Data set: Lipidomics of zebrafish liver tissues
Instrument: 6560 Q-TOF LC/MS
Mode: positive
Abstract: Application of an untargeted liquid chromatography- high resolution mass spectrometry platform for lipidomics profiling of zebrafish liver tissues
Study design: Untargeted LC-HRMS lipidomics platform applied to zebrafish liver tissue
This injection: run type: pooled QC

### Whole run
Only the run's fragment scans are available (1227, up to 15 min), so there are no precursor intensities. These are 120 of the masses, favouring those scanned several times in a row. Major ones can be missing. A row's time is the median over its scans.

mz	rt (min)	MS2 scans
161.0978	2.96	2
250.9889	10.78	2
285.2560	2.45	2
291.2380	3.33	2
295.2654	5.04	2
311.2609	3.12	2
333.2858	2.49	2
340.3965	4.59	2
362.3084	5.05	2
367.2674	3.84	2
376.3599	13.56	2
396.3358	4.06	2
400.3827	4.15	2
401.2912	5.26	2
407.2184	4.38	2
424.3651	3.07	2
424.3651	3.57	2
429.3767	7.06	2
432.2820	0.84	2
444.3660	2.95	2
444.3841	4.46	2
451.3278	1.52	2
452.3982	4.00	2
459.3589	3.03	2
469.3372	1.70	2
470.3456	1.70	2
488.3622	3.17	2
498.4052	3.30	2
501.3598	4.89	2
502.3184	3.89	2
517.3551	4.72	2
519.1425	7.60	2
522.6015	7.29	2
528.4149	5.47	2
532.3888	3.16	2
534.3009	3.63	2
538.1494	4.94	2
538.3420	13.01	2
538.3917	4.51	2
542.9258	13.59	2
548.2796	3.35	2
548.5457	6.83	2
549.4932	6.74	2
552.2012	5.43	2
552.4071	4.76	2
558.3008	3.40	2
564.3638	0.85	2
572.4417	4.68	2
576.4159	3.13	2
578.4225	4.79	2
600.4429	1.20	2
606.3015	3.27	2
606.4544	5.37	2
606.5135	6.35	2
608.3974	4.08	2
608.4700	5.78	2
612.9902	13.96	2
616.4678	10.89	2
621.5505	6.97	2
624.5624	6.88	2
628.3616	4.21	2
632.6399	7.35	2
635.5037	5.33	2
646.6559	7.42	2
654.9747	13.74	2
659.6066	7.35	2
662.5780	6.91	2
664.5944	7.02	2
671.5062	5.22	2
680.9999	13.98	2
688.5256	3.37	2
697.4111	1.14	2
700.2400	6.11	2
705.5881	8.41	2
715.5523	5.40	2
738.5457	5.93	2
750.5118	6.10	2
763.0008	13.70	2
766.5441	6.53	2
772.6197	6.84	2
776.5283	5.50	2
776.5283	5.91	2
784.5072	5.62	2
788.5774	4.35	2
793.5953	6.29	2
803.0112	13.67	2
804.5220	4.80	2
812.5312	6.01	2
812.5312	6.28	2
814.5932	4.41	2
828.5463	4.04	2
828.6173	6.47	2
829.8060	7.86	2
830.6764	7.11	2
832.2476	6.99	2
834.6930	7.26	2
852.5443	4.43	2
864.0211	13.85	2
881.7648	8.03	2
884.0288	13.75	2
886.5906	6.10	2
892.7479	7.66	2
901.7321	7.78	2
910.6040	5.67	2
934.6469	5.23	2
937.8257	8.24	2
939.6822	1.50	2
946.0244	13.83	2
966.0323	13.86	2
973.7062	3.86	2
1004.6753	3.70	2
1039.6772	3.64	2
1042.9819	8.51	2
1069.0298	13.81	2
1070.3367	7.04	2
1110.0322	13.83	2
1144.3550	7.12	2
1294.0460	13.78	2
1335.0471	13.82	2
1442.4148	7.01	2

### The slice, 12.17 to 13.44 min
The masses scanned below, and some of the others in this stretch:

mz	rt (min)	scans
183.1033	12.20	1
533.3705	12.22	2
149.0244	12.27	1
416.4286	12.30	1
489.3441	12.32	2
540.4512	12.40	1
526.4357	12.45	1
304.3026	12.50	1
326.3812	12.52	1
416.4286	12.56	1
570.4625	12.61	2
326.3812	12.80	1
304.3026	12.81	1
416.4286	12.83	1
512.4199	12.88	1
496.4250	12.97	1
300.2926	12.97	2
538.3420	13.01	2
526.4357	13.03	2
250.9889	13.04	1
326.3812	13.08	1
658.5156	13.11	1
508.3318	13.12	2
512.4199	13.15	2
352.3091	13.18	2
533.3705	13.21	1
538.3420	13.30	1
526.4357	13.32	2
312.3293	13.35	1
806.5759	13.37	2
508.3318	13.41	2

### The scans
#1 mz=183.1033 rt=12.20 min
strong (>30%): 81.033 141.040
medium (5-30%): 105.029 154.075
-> Likely formula C10H14O3 ([M+H]+, ion C10H15O3+). (p = 0.95).
Peaks: m/z 81.033 C5H5O+

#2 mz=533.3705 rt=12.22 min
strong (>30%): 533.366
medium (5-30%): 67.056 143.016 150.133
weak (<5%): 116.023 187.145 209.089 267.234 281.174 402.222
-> The ion is C26H54NaO9+. This ion alone may not settle the call.

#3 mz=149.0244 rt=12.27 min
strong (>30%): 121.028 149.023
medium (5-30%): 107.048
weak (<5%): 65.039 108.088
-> The ion is C8H5O3+. (p = 0.99).
Peaks: m/z 65.039 C5H5+ (loss of C3O3) | m/z 121.028 C7H5O2+ (loss of CO) | m/z 149.023 C8H5O3+ precursor

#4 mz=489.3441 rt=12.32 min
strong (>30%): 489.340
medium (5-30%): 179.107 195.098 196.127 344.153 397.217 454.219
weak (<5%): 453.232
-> The ion is C24H50NaO8+. This ion alone may not settle the call.

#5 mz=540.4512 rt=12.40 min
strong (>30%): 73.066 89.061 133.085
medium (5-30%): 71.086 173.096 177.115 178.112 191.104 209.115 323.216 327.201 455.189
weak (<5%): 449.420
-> The ion is C28H62NO8+. A better scan would help confirm this.

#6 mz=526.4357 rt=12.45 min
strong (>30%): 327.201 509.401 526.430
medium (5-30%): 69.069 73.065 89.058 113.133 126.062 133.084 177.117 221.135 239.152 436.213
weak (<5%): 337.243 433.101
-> The ion is C27H60NO8+. (p = 0.96). Class: Organooxygen compounds.
Peaks: m/z 73.065 C4H9O+ | m/z 113.133 C8H17+ | m/z 239.152 C13H21NO3+• | m/z 327.201 C14H31O8+ | m/z 509.401 C27H57O8+ (loss of NH3) | m/z 526.430 C27H60NO8+ precursor

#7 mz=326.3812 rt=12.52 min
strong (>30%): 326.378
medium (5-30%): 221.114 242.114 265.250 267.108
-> Best ion formula, uncertain: C22H48N+.

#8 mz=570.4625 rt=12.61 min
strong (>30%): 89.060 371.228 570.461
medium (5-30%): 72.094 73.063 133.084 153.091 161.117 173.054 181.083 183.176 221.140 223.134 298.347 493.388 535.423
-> The ion is C29H64NO9+. (p = 0.95). Class: Organooxygen compounds. A better scan would help confirm this.
Peaks: m/z 89.060 C4H9O2+ | m/z 153.091 C9H13O2+ | m/z 161.117 C8H17O3+ | m/z 221.140 C13H19NO2+• | m/z 223.134 C13H19O3+ | m/z 298.347 C20H44N+ | m/z 371.228 C16H35O9+ | m/z 535.423 C29H59O8+ (loss of H2O + NH3) | m/z 570.461 C29H64NO9+ precursor

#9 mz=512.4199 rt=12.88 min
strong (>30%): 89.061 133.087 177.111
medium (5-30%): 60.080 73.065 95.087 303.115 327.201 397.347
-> Likely formula C26H54O8 ([M+NH4]+, ion C26H58NO8+). (p = 0.92). Class: Organooxygen compounds.
Peaks: m/z 73.065 C4H9O+ | m/z 89.061 C4H9O2+ | m/z 133.087 C6H13O3+ | m/z 327.201 C14H31O8+

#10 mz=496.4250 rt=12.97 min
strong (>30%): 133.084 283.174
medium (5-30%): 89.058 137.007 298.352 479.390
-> Best ion formula, uncertain: C26H58NO7+. The call may need more than this one scan. (p = 0.74).
Possible structures for C26H54O7 [M+NH4]+ (probability): 3,6,9,12,15,18-Hexaoxadotriacontan-1-ol, CCCCCCCCCCCCCCOCCOCCOCCOCCOCCOCCO, p=0.24 | other, p=0.76
Peaks: m/z 137.007 C3H5O6+ | m/z 283.174 C12H27O7+

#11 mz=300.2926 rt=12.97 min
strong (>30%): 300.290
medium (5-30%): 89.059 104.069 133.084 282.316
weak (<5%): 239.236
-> The ion is C18H38NO2+.

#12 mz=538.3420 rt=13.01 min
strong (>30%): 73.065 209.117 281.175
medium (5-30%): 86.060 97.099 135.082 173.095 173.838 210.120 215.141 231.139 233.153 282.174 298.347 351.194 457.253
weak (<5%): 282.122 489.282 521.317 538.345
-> The ion is C29H48NO8+. (p = 0.97). Class: Benzene and substituted derivatives.
Peaks: m/z 73.065 C4H9O+ | m/z 173.095 C12H13O+ | m/z 209.117 C12H17O3+ | m/z 215.141 C15H19O+ | m/z 231.139 C15H19O2+ | m/z 233.153 C15H21O2+ | m/z 281.175 C16H25O4+

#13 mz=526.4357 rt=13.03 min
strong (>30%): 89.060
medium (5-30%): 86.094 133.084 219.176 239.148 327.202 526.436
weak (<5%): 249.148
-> Likely formula C27H56O8 ([M+NH4]+, ion C27H60NO8+). (p = 0.95). Class: Organooxygen compounds.
Possible structures for C27H56O8 [M+NH4]+ (probability): CCCCCCCCCCCCCOCCOCCOCCOCCOCCOCCOCCO, p=0.19 | CCCCCCCCCCCC(C)OCCOCCOCCOCCOCCOCCOCCO (in silico), p=0.10 | other, p=0.71
Peaks: m/z 239.148 C10H23O6+ | m/z 249.148 C15H21O3+ | m/z 327.202 C14H31O8+ | m/z 526.436 C27H60NO8+ precursor

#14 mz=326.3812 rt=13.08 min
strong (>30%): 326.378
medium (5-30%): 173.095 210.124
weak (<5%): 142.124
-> Best ion formula, uncertain: C22H48N+.

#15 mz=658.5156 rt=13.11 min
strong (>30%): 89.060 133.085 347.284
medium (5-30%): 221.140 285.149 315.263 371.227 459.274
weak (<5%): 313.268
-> Likely formula C33H68O11 ([M+NH4]+, ion C33H72NO11+). (p = 0.73). Class: Organooxygen compounds.
Possible structures for C33H68O11 [M+NH4]+ (probability): C13-Alcohol-10-ethoxylate, CCCCCCCCCCCCCOCCOCCOCCOCCOCCOCCOCCOCCOCCOCCO, p=0.11 | CCCCCCCCCCCC(C)OCCOCCOCCOCCOCCOCCOCCOCCOCCOCCO, p=0.11 | CC(C)CCCCCCCCCCOCCOCCOCCOCCOCCOCCOCCOCCOCCOCCO, p=0.05 | other, p=0.73
Peaks: m/z 89.060 C4H9O2+ | m/z 133.085 C6H13O3+ | m/z 221.140 C13H19NO2+• | m/z 285.149 C18H21O3+ | m/z 371.227 C16H35O9+

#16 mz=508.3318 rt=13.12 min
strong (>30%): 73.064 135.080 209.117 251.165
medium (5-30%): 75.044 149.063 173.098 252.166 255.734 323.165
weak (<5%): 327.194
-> Likely formula C28H42O7 ([M+NH4]+, ion C28H46NO7+). (p = 0.96). Class: Benzene and substituted derivatives.
Possible structures for C28H42O7 [M+NH4]+ (probability): COCC(C)OCC(O)COc1ccc(C(C)(C)c2ccc(OCC(O)COC(C)C)cc2)cc1 (in silico), p=0.16 | other, p=0.84
Peaks: m/z 73.064 C4H9O+ | m/z 75.044 C3H7O2+ | m/z 135.080 C9H11O+ | m/z 209.117 C12H17O3+ | m/z 251.165 C15H23O3+

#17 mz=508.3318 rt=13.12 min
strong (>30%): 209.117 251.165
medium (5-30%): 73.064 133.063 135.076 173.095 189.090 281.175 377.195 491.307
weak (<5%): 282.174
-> Likely formula C28H42O7 ([M+NH4]+, ion C28H46NO7+). (p = 0.96). Class: Benzene and substituted derivatives.
Possible structures for C28H42O7 [M+NH4]+ (probability): COCC(C)OCC(O)COc1ccc(C(C)(C)c2ccc(OCC(O)COC(C)C)cc2)cc1 (in silico), p=0.16 | other, p=0.84
Peaks: m/z 73.064 C4H9O+ | m/z 173.095 C12H13O+ | m/z 189.090 C12H13O2+ | m/z 209.117 C12H17O3+ | m/z 251.165 C15H23O3+ | m/z 281.175 C16H25O4+ | m/z 377.195 C21H29O6+

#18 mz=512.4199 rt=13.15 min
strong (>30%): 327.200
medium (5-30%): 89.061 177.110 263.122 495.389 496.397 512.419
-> Likely formula C26H54O8 ([M+NH4]+, ion C26H58NO8+). (p = 0.95). Class: Organooxygen compounds.
Possible structures for C26H54O8 [M+NH4]+ (probability): Dodecylheptaglycol, CCCCCCCCCCCCOCCOCCOCCOCCOCCOCCOCCO, p=0.14 | CCCCCCCCCCC(C)OCCOCCOCCOCCOCCOCCOCCO (in silico), p=0.07 | CCCCCCCC(CCCC)OCCOCCOCCOCCOCCOCCOCCO, p=0.06 | other, p=0.73
Peaks: m/z 327.200 C14H31O8+ | m/z 495.389 C26H55O8+ (loss of NH3) | m/z 512.419 C26H58NO8+ precursor

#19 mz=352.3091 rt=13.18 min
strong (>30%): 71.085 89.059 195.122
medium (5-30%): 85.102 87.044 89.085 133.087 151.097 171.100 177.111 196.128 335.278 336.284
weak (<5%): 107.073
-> Likely formula C18H38O5 ([M+NH4]+, ion C18H42NO5+). (p = 0.94). Class: Organooxygen compounds.
Possible structures for C18H38O5 [M+NH4]+ (probability): 2-[2-[2-(2-decoxyethoxy)ethoxy]ethoxy]ethanol, CCCCCCCCCCOCCOCCOCCOCCO, p=0.19 | 2-[2-[2-[2-(8-methylnonoxy)ethoxy]ethoxy]ethoxy]ethanol, CC(C)CCCCCCCOCCOCCOCCOCCO, p=0.05 | other, p=0.76
Peaks: m/z 71.085 C5H11+ | m/z 85.102 C6H13+ | m/z 87.044 C4H7O2+ | m/z 151.097 C6H15O4+ | m/z 171.100 C9H15O3+ | m/z 195.122 C8H19O5+ | m/z 335.278 C18H39O5+ (loss of NH3)

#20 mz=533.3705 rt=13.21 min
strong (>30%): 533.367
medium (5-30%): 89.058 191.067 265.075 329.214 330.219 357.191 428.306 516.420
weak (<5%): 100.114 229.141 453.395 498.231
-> Best ion formula, uncertain: C26H54NaO9+. This ion alone may not settle the call.

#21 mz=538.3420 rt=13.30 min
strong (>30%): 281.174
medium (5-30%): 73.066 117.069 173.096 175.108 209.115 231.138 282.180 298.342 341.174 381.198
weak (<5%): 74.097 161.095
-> Likely formula C29H44O8 ([M+NH4]+, ion C29H48NO8+). (p = 0.93). Class: Benzene and substituted derivatives.
Possible structures for C29H44O8 [M+NH4]+ (probability): COCC(C)OCC(O)COc1ccc(C(C)(C)c2ccc(OCC(O)COC(C)COC)cc2)cc1 (in silico), p=0.20 | other, p=0.80
Peaks: m/z 73.066 C4H9O+ | m/z 117.069 C9H9+ | m/z 161.095 C11H13O+ | m/z 173.096 C12H13O+ | m/z 231.138 C15H19O2+ | m/z 281.174 C16H25O4+

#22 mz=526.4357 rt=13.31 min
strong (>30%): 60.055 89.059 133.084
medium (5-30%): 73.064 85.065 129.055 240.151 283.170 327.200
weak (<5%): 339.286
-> Likely formula C27H56O8 ([M+NH4]+, ion C27H60NO8+). (p = 0.93). Class: Organooxygen compounds.
Peaks: m/z 73.064 C4H9O+ | m/z 85.065 C5H9O+ | m/z 129.055 C6H9O3+ | m/z 327.200 C14H31O8+

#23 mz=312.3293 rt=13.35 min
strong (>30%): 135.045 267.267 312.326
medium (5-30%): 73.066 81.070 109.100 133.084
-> Best ion formula, uncertain: C20H42NO+. (p = 0.68).
Peaks: m/z 81.070 C6H9+ | m/z 109.100 C8H13+ | m/z 267.267 C18H35O+ (loss of C2H7N) | m/z 312.326 C20H42NO+ precursor

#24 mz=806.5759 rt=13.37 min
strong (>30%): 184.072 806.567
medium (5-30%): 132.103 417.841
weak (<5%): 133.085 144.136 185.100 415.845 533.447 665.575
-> Lipid: PC 38:6 (C46H80NO8P, [M+H]+).
Peaks: m/z 806.567 C46H81NO8P+ precursor

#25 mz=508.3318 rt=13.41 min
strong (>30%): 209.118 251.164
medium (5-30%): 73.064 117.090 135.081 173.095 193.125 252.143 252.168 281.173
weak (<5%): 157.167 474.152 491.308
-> Likely formula C28H42O7 ([M+NH4]+, ion C28H46NO7+). (p = 0.96). Class: Benzene and substituted derivatives.
Possible structures for C28H42O7 [M+NH4]+ (probability): COCC(C)OCC(O)COc1ccc(C(C)(C)c2ccc(OCC(O)COC(C)C)cc2)cc1 (in silico), p=0.16 | other, p=0.84
Peaks: m/z 73.064 C4H9O+ | m/z 117.090 C6H13O2+ | m/z 173.095 C12H13O+ | m/z 209.118 C12H17O3+ | m/z 251.164 C15H23O3+ | m/z 252.143 C10H22NO6+ | m/z 281.173 C16H25O4+

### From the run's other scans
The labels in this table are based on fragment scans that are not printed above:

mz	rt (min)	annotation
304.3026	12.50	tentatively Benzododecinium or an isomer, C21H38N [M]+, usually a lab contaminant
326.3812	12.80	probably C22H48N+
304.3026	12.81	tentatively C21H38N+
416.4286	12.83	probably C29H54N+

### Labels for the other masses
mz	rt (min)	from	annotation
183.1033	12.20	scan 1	probably C10H14O3 [M+H]+
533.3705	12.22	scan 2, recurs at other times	probably C26H54NaO9+ (perhaps background, or a peak's tail)
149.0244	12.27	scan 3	C8H5O3+
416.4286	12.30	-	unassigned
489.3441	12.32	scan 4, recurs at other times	probably C24H50NaO8+ (perhaps background, or a peak's tail)
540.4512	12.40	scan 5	probably C28H62NO8+
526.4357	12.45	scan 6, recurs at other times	C27H60NO8+ (perhaps background, or a peak's tail)
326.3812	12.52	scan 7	tentatively C22H48N+
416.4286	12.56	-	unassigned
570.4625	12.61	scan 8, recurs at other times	probably C29H64NO9+ (perhaps background, or a peak's tail)
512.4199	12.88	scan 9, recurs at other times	probably C26H54O8 [M+NH4]+ (perhaps background, or a peak's tail)
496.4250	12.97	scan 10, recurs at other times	tentatively C26H58NO7+ (perhaps background, or a peak's tail)
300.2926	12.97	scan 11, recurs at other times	probably C18H38NO2+ (perhaps background, or a peak's tail)
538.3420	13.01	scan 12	C29H48NO8+
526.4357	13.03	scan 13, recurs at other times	probably C27H56O8 [M+NH4]+ (perhaps background, or a peak's tail)
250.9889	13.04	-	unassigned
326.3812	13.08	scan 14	tentatively C22H48N+
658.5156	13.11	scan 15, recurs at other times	probably C33H68O11 [M+NH4]+ (perhaps background, or a peak's tail)
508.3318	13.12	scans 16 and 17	probably C28H42O7 [M+NH4]+
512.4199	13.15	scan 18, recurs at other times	probably C26H54O8 [M+NH4]+ (perhaps background, or a peak's tail)
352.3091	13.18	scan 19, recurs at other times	probably C18H38O5 [M+NH4]+ (perhaps background, or a peak's tail)
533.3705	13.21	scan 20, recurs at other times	tentatively C26H54NaO9+ (perhaps background, or a peak's tail)
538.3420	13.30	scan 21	probably C29H44O8 [M+NH4]+
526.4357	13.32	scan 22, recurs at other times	probably C27H56O8 [M+NH4]+ (perhaps background, or a peak's tail)
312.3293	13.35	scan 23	tentatively C20H42NO+
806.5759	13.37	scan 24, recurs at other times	PC 38:6, C46H80NO8P [M+H]+ (perhaps background, or a peak's tail)
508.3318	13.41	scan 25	probably C28H42O7 [M+NH4]+